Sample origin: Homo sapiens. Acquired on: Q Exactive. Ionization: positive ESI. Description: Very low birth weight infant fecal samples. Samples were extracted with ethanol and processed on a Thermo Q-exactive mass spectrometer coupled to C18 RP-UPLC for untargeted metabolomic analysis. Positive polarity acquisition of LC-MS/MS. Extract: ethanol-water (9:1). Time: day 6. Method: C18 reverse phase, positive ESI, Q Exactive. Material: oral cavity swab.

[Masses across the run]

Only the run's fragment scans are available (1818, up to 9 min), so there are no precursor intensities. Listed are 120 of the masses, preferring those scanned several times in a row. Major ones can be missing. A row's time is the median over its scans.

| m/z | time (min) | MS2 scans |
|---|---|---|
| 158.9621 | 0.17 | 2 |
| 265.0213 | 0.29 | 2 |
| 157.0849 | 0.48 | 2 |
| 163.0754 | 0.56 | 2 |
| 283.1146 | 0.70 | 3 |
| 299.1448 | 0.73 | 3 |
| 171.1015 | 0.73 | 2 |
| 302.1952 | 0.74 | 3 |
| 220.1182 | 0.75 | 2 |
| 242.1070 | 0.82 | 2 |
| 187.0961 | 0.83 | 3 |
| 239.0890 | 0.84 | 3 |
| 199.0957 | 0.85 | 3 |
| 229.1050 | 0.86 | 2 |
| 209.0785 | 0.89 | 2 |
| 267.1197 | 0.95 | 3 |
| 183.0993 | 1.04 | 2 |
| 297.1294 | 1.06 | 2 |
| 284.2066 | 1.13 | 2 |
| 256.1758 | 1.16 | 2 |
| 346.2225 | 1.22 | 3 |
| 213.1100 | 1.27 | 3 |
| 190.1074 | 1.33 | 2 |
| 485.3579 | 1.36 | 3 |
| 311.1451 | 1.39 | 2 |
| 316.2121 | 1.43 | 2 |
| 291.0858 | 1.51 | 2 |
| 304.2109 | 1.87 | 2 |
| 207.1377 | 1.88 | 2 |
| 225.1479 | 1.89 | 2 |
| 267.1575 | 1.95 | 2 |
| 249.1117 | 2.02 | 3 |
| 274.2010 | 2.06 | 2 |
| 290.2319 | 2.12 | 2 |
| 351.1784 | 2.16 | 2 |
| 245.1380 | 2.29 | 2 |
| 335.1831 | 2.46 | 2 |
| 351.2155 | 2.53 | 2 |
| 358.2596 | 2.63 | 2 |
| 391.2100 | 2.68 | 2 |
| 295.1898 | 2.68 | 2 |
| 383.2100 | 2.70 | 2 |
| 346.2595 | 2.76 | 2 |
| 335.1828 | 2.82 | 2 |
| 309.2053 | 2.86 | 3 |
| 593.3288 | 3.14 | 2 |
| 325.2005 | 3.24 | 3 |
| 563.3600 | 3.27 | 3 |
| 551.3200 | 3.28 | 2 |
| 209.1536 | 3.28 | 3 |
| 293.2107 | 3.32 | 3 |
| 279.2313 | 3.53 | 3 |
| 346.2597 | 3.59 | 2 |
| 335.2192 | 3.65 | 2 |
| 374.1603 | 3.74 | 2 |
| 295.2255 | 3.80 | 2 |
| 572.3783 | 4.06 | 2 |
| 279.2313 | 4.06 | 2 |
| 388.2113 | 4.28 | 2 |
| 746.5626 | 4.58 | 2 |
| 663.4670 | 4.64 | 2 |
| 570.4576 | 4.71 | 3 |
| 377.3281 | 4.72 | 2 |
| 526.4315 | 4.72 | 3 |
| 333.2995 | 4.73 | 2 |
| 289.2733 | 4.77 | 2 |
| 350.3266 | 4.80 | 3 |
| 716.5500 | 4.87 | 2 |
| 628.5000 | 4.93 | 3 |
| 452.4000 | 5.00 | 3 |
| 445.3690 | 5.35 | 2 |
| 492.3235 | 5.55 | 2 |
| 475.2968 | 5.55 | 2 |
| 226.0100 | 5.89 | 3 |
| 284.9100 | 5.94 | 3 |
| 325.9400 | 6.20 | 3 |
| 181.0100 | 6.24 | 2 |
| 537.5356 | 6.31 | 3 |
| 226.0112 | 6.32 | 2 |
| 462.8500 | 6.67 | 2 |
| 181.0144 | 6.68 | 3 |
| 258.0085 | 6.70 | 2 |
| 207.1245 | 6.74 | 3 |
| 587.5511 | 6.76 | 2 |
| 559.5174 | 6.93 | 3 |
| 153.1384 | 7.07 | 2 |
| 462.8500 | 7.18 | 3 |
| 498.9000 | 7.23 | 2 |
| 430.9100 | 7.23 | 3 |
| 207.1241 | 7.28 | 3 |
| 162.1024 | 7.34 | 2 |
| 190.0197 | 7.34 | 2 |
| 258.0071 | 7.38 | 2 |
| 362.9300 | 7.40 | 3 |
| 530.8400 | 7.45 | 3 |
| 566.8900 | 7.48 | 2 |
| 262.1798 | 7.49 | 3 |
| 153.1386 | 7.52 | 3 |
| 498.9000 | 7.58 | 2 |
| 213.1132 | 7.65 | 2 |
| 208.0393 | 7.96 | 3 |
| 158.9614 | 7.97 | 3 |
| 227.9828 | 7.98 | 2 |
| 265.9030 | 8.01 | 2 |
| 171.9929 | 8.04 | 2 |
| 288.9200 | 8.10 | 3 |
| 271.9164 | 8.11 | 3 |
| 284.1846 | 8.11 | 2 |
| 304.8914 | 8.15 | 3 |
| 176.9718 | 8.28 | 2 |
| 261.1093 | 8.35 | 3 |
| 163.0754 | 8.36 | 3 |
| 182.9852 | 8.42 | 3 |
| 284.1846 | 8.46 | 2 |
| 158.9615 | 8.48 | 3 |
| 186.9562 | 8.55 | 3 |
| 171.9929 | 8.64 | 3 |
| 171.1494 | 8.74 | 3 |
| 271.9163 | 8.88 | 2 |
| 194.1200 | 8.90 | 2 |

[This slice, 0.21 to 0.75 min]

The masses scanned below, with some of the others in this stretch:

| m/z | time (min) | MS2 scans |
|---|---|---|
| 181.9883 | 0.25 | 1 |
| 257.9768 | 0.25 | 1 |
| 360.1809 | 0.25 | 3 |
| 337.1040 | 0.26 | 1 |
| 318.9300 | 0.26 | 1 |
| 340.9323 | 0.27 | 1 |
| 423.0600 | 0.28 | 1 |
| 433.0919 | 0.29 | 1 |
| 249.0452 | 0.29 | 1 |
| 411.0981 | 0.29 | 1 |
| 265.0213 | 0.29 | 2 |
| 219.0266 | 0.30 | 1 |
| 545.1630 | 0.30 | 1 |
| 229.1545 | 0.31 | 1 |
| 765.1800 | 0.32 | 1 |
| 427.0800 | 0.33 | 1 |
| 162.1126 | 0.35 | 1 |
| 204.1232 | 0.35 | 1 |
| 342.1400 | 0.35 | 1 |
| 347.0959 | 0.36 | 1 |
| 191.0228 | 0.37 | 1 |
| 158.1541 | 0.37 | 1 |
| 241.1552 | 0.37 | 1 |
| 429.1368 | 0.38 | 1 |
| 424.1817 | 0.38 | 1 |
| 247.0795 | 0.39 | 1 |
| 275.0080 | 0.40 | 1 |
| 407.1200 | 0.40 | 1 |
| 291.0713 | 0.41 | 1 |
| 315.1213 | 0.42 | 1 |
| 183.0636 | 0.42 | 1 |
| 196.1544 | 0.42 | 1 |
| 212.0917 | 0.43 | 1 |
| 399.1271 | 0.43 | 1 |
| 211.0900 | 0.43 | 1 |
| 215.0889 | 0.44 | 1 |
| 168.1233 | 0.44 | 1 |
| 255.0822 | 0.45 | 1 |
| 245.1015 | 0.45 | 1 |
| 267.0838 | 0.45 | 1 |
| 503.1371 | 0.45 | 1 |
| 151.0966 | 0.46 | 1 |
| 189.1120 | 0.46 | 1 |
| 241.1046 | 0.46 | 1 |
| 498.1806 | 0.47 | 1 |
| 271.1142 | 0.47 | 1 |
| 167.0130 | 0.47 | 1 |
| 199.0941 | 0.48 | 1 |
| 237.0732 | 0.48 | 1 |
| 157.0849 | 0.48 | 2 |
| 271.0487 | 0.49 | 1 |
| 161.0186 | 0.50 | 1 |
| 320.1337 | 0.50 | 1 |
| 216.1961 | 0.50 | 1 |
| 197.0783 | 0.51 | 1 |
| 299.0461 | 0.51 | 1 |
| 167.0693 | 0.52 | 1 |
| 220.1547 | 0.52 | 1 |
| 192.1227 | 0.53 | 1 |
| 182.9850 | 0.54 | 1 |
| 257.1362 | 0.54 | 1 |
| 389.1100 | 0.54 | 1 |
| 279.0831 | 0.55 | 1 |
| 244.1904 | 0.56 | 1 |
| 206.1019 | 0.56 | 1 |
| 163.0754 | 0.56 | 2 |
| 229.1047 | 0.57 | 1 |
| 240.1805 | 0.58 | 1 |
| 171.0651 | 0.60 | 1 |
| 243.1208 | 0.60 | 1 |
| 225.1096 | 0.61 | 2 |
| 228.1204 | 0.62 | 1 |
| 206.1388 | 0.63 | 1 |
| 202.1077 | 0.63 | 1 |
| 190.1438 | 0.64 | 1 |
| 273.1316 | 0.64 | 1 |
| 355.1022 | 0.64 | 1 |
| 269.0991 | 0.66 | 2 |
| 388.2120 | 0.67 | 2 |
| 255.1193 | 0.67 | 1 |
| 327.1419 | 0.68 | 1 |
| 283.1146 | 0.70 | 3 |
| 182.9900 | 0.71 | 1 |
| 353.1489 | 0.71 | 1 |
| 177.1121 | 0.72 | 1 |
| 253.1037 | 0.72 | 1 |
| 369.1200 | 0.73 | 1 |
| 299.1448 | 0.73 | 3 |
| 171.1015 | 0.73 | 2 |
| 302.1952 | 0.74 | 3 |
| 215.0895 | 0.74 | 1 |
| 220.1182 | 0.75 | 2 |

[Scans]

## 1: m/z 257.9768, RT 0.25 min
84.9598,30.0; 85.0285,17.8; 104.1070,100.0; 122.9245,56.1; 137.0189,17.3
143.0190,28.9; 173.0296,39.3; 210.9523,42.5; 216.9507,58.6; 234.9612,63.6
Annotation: Likely inorganic or metal-containing ion. A better scan would help confirm this.

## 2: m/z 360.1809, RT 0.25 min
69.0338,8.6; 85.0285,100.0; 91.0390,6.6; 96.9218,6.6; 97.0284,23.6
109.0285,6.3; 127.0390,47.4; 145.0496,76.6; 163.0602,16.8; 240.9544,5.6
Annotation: Tentatively Di(propylene glycol) dibenzoate, CC(COCC(C)OC(=O)c1ccccc1)OC(=O)c1ccccc1 or a related isomer (C20H22O5, [M+NH4]+). Likely class: Benzene and substituted derivatives. A better scan would help confirm this.
Structure candidates for C20H22O5 [M+NH4]+, most likely first:
  Di(propylene glycol) dibenzoate, CC(COCC(C)OC(=O)c1ccccc1)OC(=O)c1ccccc1 0.29
  2-(2-benzoyloxypropoxy)propyl benzoate, CC(COC(=O)c1ccccc1)OCC(C)OC(=O)c1ccccc1 0.15
  2-(1-benzoyloxypropan-2-yloxy)propyl benzoate, CC(COC(=O)c1ccccc1)OC(C)COC(=O)c1ccccc1 0.08
  3-(3-benzoyloxypropoxy)propyl benzoate, O=C(OCCCOCCCOC(=O)c1ccccc1)c1ccccc1 0.04
  none of these 0.44
Peak assignments:
  69.0338: C4H5O+
  85.0285: C4H5O2+
  91.0390: C3H7O3+
  97.0284: C5H5O2+
  109.0285: C6H5O2+
  127.0390: C6H7O3+
  145.0496: C6H9O4+
  163.0602: C6H11O5+ (C14H15N lost)

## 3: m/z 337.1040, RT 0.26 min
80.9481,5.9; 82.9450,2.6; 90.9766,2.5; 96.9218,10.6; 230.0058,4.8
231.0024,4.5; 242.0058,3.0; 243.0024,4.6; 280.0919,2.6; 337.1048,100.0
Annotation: Ion formula probably C18H18NaO5+. Another ion of the same compound would help confirm this.

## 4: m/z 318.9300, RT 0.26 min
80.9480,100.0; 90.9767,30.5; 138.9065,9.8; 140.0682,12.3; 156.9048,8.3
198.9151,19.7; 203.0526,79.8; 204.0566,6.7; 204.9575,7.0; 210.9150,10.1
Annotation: Likely inorganic or metal-containing ion.

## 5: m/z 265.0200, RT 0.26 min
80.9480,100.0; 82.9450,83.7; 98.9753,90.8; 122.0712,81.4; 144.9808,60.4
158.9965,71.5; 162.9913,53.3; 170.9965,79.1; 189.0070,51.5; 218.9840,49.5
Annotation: No formula scored well. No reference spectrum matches.

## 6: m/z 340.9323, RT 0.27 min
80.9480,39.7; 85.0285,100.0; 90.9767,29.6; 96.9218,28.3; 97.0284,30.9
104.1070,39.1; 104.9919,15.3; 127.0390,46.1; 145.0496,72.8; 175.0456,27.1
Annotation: Likely inorganic or metal-containing ion. A better scan would help confirm this.

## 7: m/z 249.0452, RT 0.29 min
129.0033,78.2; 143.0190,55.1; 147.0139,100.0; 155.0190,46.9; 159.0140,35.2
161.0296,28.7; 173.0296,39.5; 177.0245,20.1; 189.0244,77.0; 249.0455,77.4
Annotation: Precursor loses C2H4O2 to 189.0244. Ranked ion formulas (unconfirmed): C6H9N4O7+, score 0.11. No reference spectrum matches.

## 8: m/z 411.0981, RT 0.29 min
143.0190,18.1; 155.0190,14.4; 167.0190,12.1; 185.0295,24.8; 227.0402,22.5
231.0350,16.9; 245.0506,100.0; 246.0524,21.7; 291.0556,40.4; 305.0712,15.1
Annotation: Precursor loses C6H12O6 to 231.0350. Ranked ion formulas (unconfirmed): C19H20N2NaO5S+, score 0.11; C16H19N4O7S+, score 0.09; C12H19N4O12+, score 0.09. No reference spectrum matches.

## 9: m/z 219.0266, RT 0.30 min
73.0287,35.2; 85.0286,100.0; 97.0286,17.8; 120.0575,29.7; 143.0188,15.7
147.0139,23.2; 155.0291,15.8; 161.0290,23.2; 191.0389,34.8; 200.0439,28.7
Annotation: Ion formula probably C6H12KO6+. A better scan would help confirm this. Much of the strong signal is not assigned to this ion.

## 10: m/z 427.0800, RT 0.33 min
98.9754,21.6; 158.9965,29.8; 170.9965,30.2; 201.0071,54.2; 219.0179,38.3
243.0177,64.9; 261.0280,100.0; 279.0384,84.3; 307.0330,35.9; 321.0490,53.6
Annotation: Ranked ion formulas (unconfirmed): C17H19N2O9S+, score 0.33. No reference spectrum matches.

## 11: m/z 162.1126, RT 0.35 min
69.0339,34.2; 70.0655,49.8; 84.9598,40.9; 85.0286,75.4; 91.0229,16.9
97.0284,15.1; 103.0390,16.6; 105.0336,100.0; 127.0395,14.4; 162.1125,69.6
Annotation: Ion formula probably C7H16NO3+.

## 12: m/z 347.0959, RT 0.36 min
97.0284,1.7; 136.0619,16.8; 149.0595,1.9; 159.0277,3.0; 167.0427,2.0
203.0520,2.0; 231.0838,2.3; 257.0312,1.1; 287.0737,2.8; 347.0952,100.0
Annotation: Ion formula probably C12H20NaO10+. A better scan would help confirm this.

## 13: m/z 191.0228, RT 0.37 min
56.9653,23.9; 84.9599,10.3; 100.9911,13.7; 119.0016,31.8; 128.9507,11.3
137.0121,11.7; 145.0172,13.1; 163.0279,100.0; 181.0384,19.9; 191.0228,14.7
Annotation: Reads as calcium adduct ion (CaC5H11O5+).

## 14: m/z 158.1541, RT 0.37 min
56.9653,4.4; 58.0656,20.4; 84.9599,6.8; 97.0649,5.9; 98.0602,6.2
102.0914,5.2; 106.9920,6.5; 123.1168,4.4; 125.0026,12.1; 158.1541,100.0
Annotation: Ion C9H20NO+, likely [M+H]+ of C9H19NO; structure open.

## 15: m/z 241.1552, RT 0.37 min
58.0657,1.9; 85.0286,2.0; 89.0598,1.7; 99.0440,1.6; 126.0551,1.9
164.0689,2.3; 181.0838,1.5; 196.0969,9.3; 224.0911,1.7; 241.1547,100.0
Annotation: Ion formula probably C12H21N2O3+.
Peak assignments:
  58.0657: C3H8N+ (C9H13NO3 lost)
  85.0286: C4H5O2+ (C8H16N2O lost)
  99.0440: C5H7O2+ (C7H14N2O lost)
  126.0551: C6H8NO2+ (C6H13NO lost)
  196.0969: C10H14NO3+ (C2H7N lost)
  241.1547: C12H21N2O3+ (precursor)

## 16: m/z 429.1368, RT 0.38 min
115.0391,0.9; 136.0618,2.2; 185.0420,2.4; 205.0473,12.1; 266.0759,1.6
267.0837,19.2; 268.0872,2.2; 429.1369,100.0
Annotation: Tentatively COc1cc(C(O)C(O)CO)cc(OC)c1OC1OC(CO)C(O)C(O)C1O or a related isomer (C17H26O11, [M+Na]+).
Peak assignments:
  115.0391: C5H7O3+
  185.0420: C6H10NaO5+
  205.0473: C9H10NaO4+
  267.0837: C11H16NaO6+ (C6H10O5 lost)
  429.1369: C17H26NaO11+ (precursor)

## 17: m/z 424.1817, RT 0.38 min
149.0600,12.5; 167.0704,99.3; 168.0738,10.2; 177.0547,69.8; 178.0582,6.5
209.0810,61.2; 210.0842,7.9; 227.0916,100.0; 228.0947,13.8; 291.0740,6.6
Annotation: Appears at about the same time as scan 16, and together they fit one molecule, C17H26O11, as [M+Na]+ there and [M+NH4]+ here. The ion is then C17H30NO11+.
Structure candidates for C17H26O11 [M+NH4]+, most likely first:
  COc1cc(C(O)C(O)CO)cc(OC)c1OC1OC(CO)C(O)C(O)C1O 0.15
  COc1cc(C(O)C(CO)OC2OC(CO)C(O)C(O)C2O)cc(OC)c1O 0.13
  COc1cc(C(OC2OC(CO)C(O)C(O)C2O)C(O)CO)cc(OC)c1O 0.12
  COc1cc(C(O)C(O)COC2OC(CO)C(O)C(O)C2O)cc(OC)c1O 0.03
  none of these 0.57
Peak assignments:
  149.0600: C9H9O2+
  167.0704: C9H11O3+
  177.0547: C10H9O3+
  209.0810: C11H13O4+
  227.0916: C11H15O5+ (C6H15NO6 lost)

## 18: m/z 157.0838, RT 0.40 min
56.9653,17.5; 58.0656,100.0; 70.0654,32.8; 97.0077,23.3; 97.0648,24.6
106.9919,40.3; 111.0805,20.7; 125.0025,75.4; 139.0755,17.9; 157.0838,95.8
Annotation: No formula scored well. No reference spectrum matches.

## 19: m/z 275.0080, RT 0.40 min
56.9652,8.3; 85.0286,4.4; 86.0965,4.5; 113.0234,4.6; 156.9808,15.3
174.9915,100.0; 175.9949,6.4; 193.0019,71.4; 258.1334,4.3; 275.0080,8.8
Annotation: Likely metal adduct ion. A better scan would help confirm this.

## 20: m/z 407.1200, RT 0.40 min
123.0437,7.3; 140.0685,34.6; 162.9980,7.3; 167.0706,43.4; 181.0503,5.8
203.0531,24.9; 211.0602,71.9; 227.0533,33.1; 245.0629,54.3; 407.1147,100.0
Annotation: Ranked ion formulas (unconfirmed): C17H19N4O8+, score 0.27. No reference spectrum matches.

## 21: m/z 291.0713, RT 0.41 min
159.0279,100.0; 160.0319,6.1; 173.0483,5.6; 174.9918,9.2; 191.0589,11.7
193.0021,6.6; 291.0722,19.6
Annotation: Likely Inosine, O=c1nc[nH]c2c1ncn2C1OC(CO)C(O)C1O (C10H12N4O5, [M+Na]+).
Structure candidates for C10H12N4O5 [M+Na]+, most likely first:
  Inosine, O=c1nc[nH]c2c1ncn2C1OC(CO)C(O)C1O 0.87
  none of these 0.13
Peak assignments:
  159.0279: C5H4N4NaO+ (C5H8O4 lost)
  291.0722: C10H12N4NaO5+ (precursor)

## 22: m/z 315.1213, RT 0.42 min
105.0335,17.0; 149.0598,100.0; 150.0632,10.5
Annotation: Likely Diethylene glycol dibenzoate, O=C(OCCOCCOC(=O)c1ccccc1)c1ccccc1 (C18H18O5, [M+H]+).
Structure candidates for C18H18O5 [M+H]+, most likely first:
  Diethylene glycol dibenzoate, O=C(OCCOCCOC(=O)c1ccccc1)c1ccccc1 0.84
  none of these 0.16
Peak assignments:
  105.0335: C7H5O+ benzoyl
  149.0598: C9H9O2+ (*CCOC(=O)c1ccccc1)

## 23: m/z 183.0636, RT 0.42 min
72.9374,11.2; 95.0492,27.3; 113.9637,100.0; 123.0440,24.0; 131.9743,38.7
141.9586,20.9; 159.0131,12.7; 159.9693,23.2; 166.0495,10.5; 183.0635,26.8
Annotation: Ion formula probably C9H11O4+. A better scan would help confirm this. Much of the strong signal is not assigned to this ion.

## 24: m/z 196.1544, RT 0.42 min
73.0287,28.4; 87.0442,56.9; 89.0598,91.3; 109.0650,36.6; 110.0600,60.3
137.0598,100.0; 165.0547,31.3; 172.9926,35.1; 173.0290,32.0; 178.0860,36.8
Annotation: Ion formula C8H22NO4+; adduct and structure open. A better scan would help confirm this.

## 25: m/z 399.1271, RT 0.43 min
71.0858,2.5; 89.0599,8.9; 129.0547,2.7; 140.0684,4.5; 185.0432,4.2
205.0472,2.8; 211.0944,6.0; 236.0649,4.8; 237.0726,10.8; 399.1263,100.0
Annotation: Ion C16H24NaO10+, likely [M+Na]+ of C16H24O10; structure open.
Peak assignments:
  71.0858: C5H11+
  89.0599: C4H9O2+
  129.0547: C6H9O3+
  205.0472: C9H10NaO4+ (C7H14O6 lost)
  211.0944: C9H16NaO4+ (C7H8O6 lost)
  236.0649: C10H13NaO5+•
  237.0726: C10H14NaO5+ (C6H10O5 lost)
  399.1263: C16H24NaO10+ (precursor)

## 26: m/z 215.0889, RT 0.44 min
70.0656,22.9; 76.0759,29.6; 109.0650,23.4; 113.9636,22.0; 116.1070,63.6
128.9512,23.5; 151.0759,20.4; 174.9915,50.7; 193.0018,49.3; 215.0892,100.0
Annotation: Low-mass fragments fit 76.0759 C3H10NO+, 70.0656 C4H8N+. No formula scored well. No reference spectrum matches.

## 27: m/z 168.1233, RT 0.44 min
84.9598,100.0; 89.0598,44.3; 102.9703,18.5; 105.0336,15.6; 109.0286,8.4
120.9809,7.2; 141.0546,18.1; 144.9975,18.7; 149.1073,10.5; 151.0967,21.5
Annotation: Ion formula C6H18NO4+; adduct and structure open. Much of the strong signal is not assigned to this ion.

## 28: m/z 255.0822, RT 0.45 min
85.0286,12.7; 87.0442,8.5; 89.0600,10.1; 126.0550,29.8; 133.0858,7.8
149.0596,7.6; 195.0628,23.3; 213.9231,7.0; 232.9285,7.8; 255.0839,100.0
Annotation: Ion formula probably C10H16NaO6+. A better scan would help confirm this.

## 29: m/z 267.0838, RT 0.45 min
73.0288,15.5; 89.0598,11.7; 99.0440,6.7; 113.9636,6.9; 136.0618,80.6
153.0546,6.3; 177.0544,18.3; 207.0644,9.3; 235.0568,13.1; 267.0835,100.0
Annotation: Ion formula probably C11H16NaO6+.

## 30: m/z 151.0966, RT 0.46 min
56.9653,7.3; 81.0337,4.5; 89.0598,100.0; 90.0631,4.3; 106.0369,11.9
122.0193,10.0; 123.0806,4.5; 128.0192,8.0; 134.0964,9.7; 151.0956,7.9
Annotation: Ion C6H15O4+, likely [M+H]+ of C6H14O4; structure open. A better scan would help confirm this.
Structure candidates for C6H14O4 [M+H]+, most likely first:
  Triethylene glycol, OCCOCCOCCO 0.42
  1-[2-(2-hydroxyethoxy)ethoxy]ethanol, CC(O)OCCOCCO 0.03
  none of these 0.55
Peak assignments:
  81.0337: C5H5O+
  89.0598: C4H9O2+ (C2H6O2 lost)
  151.0956: C6H15O4+ (precursor)

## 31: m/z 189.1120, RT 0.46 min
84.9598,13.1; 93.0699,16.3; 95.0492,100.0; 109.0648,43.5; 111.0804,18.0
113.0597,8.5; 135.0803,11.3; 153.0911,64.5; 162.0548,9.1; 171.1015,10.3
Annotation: Ion C9H17O4+, likely [M+H]+ of C9H16O4; structure open.
Peak assignments:
  93.0699: C7H9+
  95.0492: C6H7O+
  109.0648: C7H9O+
  111.0804: C7H11O+ (C2H6O3 lost)
  113.0597: C6H9O2+ (C3H8O2 lost)
  135.0803: C9H11O+ (3 H2O lost)
  153.0911: C9H13O2+ (2 H2O lost)
  171.1015: C9H15O3+ (H2O lost)

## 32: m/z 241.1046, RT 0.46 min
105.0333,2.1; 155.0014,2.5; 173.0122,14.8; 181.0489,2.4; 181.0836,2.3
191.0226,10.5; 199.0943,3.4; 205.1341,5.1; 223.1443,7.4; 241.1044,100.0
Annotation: Ion formula probably C10H18NaO5+. Another ion of the same compound would help confirm this.

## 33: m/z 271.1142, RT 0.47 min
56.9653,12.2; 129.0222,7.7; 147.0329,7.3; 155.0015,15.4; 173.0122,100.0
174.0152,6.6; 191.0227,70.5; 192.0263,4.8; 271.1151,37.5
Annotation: Ion formula probably C11H20NaO6+. A better scan would help confirm this. Much of the strong signal is not assigned to this ion.

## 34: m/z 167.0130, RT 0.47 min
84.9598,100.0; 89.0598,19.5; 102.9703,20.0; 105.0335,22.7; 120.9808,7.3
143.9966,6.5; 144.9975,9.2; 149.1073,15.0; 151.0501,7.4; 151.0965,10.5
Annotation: Likely inorganic or metal-containing ion.

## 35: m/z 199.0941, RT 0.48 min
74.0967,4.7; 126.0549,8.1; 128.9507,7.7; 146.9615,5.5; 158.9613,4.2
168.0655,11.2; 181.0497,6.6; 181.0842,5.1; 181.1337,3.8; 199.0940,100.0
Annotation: Precursor loses H2O to 181.0842. No formula scored well. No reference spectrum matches.

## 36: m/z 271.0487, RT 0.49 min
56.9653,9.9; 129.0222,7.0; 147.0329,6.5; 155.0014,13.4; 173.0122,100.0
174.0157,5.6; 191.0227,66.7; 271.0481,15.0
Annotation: Likely metal adduct ion.

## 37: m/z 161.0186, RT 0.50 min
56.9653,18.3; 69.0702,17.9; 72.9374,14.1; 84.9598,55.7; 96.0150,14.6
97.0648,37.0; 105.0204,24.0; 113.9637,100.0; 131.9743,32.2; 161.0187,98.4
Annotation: No formula scored well. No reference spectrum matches.

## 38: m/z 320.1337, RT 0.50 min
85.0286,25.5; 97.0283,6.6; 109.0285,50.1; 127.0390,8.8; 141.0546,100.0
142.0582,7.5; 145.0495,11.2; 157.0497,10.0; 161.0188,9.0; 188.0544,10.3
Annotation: Ion C13H22NO8+, likely [M+NH4]+ of C13H18O8; structure open.
Structure candidates for C13H18O8 [M+NH4]+, most likely first:
  Methoxybenzenediol + O-Hex, COc1cc(O)ccc1OC1OC(CO)C(O)C(O)C1O 0.26
  COc1cc(O)cc(OC2OC(CO)C(O)C(O)C2O)c1 0.13
  Tachioside, COc1cc(OC2OC(CO)C(O)C(O)C2O)ccc1O 0.12
  COc1ccc(O)c(OC2OC(CO)C(O)C(O)C2O)c1 0.07
  COc1c(O)cccc1OC1OC(CO)C(O)C(O)C1O 0.06
  none of these 0.36
Peak assignments:
  85.0286: C4H5O2+
  97.0283: C5H5O2+
  109.0285: C6H5O2+
  127.0390: C6H7O3+ (C7H15NO5 lost)
  141.0546: C7H9O3+ (C6H13NO5 lost)
  145.0495: C6H9O4+ (C7H13NO4 lost)
  157.0497: C7H9O4+ (C6H13NO4 lost)
  188.0544: C7H10NO5+ (C6H12O3 lost)

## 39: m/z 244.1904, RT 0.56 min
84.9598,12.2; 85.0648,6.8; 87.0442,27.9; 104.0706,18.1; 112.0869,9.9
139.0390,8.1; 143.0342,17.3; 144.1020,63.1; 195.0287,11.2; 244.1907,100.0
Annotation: Ion C13H26NO3+, likely [M+H]+ of C13H25NO3; structure open.
Peak assignments:
  85.0648: C5H9O+ (C8H17NO2 lost)
  87.0442: C4H7O2+ (C9H19NO lost)
  104.0706: C4H10NO2+ (C9H16O lost)
  144.1020: C7H14NO2+ (C6H12O lost)
  244.1907: C13H26NO3+ (precursor)

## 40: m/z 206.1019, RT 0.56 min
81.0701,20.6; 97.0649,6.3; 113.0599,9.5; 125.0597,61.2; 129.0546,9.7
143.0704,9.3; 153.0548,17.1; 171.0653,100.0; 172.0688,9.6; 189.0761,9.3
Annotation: Ion C8H16NO5+, likely [M+NH4]+ of C8H12O5; structure open.
Peak assignments:
  81.0701: C6H9+ (C2H7NO5 lost)
  97.0649: C6H9O+ (C2H7NO4 lost)
  113.0599: C6H9O2+ (C2H7NO3 lost)
  125.0597: C7H9O2+
  129.0546: C6H9O3+ (C2H7NO2 lost)
  143.0704: C7H11O3+ (CH5NO2 lost)
  153.0548: C8H9O3+ (2 H2O + NH3 lost)
  171.0653: C8H11O4+ (H2O + NH3 lost)
  189.0761: C8H13O5+ (NH3 lost)

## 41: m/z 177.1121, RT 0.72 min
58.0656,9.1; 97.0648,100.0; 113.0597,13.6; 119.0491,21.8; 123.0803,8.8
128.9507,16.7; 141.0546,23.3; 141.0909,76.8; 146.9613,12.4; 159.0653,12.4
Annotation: Ion C8H17O4+, likely [M+H]+ of C8H16O4; structure open.
Peak assignments:
  97.0648: C6H9O+
  113.0597: C6H9O2+
  123.0803: C8H11O+ (3 H2O lost)
  141.0909: C8H13O2+ (2 H2O lost)

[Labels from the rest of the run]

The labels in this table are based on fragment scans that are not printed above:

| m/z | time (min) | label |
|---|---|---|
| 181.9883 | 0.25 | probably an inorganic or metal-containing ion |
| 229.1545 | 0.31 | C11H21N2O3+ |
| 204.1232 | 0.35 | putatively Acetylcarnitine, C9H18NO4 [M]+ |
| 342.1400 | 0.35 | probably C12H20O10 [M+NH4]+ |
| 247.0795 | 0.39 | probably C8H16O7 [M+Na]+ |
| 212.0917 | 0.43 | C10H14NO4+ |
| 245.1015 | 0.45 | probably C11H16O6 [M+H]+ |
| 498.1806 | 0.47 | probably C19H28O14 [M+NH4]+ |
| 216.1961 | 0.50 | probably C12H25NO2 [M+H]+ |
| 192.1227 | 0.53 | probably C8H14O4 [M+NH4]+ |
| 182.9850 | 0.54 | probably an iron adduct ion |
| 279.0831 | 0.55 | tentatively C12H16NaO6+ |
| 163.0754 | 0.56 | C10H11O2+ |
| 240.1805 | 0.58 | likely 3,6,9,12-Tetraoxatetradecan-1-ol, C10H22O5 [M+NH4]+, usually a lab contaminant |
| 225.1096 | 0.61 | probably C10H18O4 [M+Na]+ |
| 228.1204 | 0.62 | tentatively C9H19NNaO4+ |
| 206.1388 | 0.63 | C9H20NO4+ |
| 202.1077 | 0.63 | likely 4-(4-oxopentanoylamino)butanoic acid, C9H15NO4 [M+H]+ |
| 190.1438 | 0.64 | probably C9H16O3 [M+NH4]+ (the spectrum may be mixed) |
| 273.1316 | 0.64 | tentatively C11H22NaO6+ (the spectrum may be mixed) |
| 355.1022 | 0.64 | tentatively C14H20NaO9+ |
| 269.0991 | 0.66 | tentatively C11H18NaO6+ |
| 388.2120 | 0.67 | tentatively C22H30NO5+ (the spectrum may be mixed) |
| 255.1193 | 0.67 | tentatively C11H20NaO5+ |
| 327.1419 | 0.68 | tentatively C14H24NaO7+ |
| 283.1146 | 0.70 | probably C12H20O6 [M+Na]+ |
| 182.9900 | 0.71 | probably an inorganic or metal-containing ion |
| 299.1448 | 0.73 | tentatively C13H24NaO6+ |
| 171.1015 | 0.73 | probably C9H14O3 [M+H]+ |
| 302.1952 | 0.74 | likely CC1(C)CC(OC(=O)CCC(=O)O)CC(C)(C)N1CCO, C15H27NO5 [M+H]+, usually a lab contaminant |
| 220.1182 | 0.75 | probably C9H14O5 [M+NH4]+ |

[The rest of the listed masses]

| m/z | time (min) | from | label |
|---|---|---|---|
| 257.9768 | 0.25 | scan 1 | probably an inorganic or metal-containing ion |
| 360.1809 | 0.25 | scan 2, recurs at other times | tentatively Di(propylene glycol) dibenzoate or an isomer, C20H22O5 [M+NH4]+, usually a lab contaminant (perhaps background, or a peak's tail) |
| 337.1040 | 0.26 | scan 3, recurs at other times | tentatively C18H18NaO5+ (perhaps background, or a peak's tail) |
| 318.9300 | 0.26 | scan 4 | probably an inorganic or metal-containing ion |
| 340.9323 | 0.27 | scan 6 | probably an inorganic or metal-containing ion |
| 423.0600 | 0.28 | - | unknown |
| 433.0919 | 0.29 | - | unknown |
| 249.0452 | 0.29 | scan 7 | unknown |
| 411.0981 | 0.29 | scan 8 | unknown |
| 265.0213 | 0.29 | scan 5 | unknown |
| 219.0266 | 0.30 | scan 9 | tentatively C6H12KO6+ (the spectrum may be mixed) |
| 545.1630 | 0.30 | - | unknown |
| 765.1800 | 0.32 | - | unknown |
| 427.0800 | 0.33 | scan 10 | unknown |
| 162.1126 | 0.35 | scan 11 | tentatively C7H16NO3+ |
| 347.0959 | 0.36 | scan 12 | tentatively C12H20NaO10+ |
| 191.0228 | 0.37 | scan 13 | probably a calcium adduct ion |
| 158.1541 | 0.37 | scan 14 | probably C9H19NO [M+H]+ |
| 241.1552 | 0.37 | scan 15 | tentatively C12H21N2O3+ |
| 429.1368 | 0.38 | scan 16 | tentatively COc1cc(C(O)C(O)CO)cc(OC)c1OC1OC(CO)C(O)C(O)C1O or an isomer, C17H26O11 [M+Na]+ |
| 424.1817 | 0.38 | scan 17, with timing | probably [M+NH4]+ of the molecule that gives 429.1368 (C17H26O11) |
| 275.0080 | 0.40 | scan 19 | probably a metal adduct ion |
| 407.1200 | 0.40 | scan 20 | unknown |
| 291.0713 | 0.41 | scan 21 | likely Inosine, C10H12N4O5 [M+Na]+ |
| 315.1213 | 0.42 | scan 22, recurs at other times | likely Diethylene glycol dibenzoate, C18H18O5 [M+H]+, usually a lab contaminant (perhaps background, or a peak's tail) |
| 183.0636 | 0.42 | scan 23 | tentatively C9H11O4+ (the spectrum may be mixed) |
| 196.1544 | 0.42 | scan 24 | probably C8H22NO4+ |
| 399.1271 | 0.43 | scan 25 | probably C16H24O10 [M+Na]+ |
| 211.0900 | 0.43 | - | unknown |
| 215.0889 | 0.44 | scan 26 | unknown |
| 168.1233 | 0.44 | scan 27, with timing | probably [M+NH4]+ of the molecule that gives 151.0966 (C6H14O4) |
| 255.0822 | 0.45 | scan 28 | tentatively C10H16NaO6+ |
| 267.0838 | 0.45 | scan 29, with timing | probably [M+Na]+ of the molecule that gives 245.1015 (C11H16O6) |
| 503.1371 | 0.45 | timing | probably [M+Na]+ of the molecule that gives 498.1806 (C19H28O14) |
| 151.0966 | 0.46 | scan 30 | probably C6H14O4 [M+H]+ |
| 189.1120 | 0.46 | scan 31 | probably C9H16O4 [M+H]+ |
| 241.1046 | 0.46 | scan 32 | tentatively C10H18NaO5+ |
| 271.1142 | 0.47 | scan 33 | tentatively C11H20NaO6+ (the spectrum may be mixed) |
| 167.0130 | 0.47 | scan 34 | probably an inorganic or metal-containing ion |
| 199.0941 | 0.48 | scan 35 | unknown |
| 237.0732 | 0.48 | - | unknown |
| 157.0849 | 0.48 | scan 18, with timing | probably [M+H-H2O]+ of the molecule that gives 192.1227 (C8H14O4) |
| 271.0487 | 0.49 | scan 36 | probably a metal adduct ion |
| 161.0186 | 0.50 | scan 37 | unknown |
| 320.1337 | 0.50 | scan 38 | probably C13H18O8 [M+NH4]+ |
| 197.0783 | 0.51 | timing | probably [M+Na]+ of the molecule that gives 192.1227 (C8H14O4) |
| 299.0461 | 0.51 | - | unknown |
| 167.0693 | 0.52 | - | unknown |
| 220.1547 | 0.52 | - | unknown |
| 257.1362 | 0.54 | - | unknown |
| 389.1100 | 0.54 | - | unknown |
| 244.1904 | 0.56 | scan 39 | probably C13H25NO3 [M+H]+ |
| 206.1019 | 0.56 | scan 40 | probably C8H12O5 [M+NH4]+ |
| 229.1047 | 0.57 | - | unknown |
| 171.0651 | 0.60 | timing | probably [M+H-H2O]+ of the molecule that gives 206.1019 (C8H12O5) |
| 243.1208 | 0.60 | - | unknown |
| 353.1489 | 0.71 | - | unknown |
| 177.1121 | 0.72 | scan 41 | probably C8H16O4 [M+H]+ |
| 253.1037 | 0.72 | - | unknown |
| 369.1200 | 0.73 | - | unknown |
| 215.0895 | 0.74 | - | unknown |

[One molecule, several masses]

- At 0.38 min, 2 masses probably come from one molecule, tentatively COc1cc(C(O)C(O)CO)cc(OC)c1OC1OC(CO)C(O)C(O)C1O or an isomer (C17H26O11): 429.1368 [M+Na]+ and 424.1817 [M+NH4]+.
- At 0.45 min, 2 masses probably come from one molecule, C11H16O6: 245.1015 [M+H]+ and 267.0838 [M+Na]+.
- At 0.46 min, 2 masses probably come from one molecule, C6H14O4: 151.0966 [M+H]+ and 168.1233 [M+NH4]+.
- At 0.47 min, 2 masses probably come from one molecule, C19H28O14: 498.1806 [M+NH4]+ and 503.1371 [M+Na]+.
- At 0.53 min, 3 masses probably come from one molecule, C8H14O4: 192.1227 [M+NH4]+, 197.0783 [M+Na]+ and 157.0849 [M+H-H2O]+.
- At 0.56 min, 2 masses probably come from one molecule, C8H12O5: 206.1019 [M+NH4]+ and 171.0651 [M+H-H2O]+.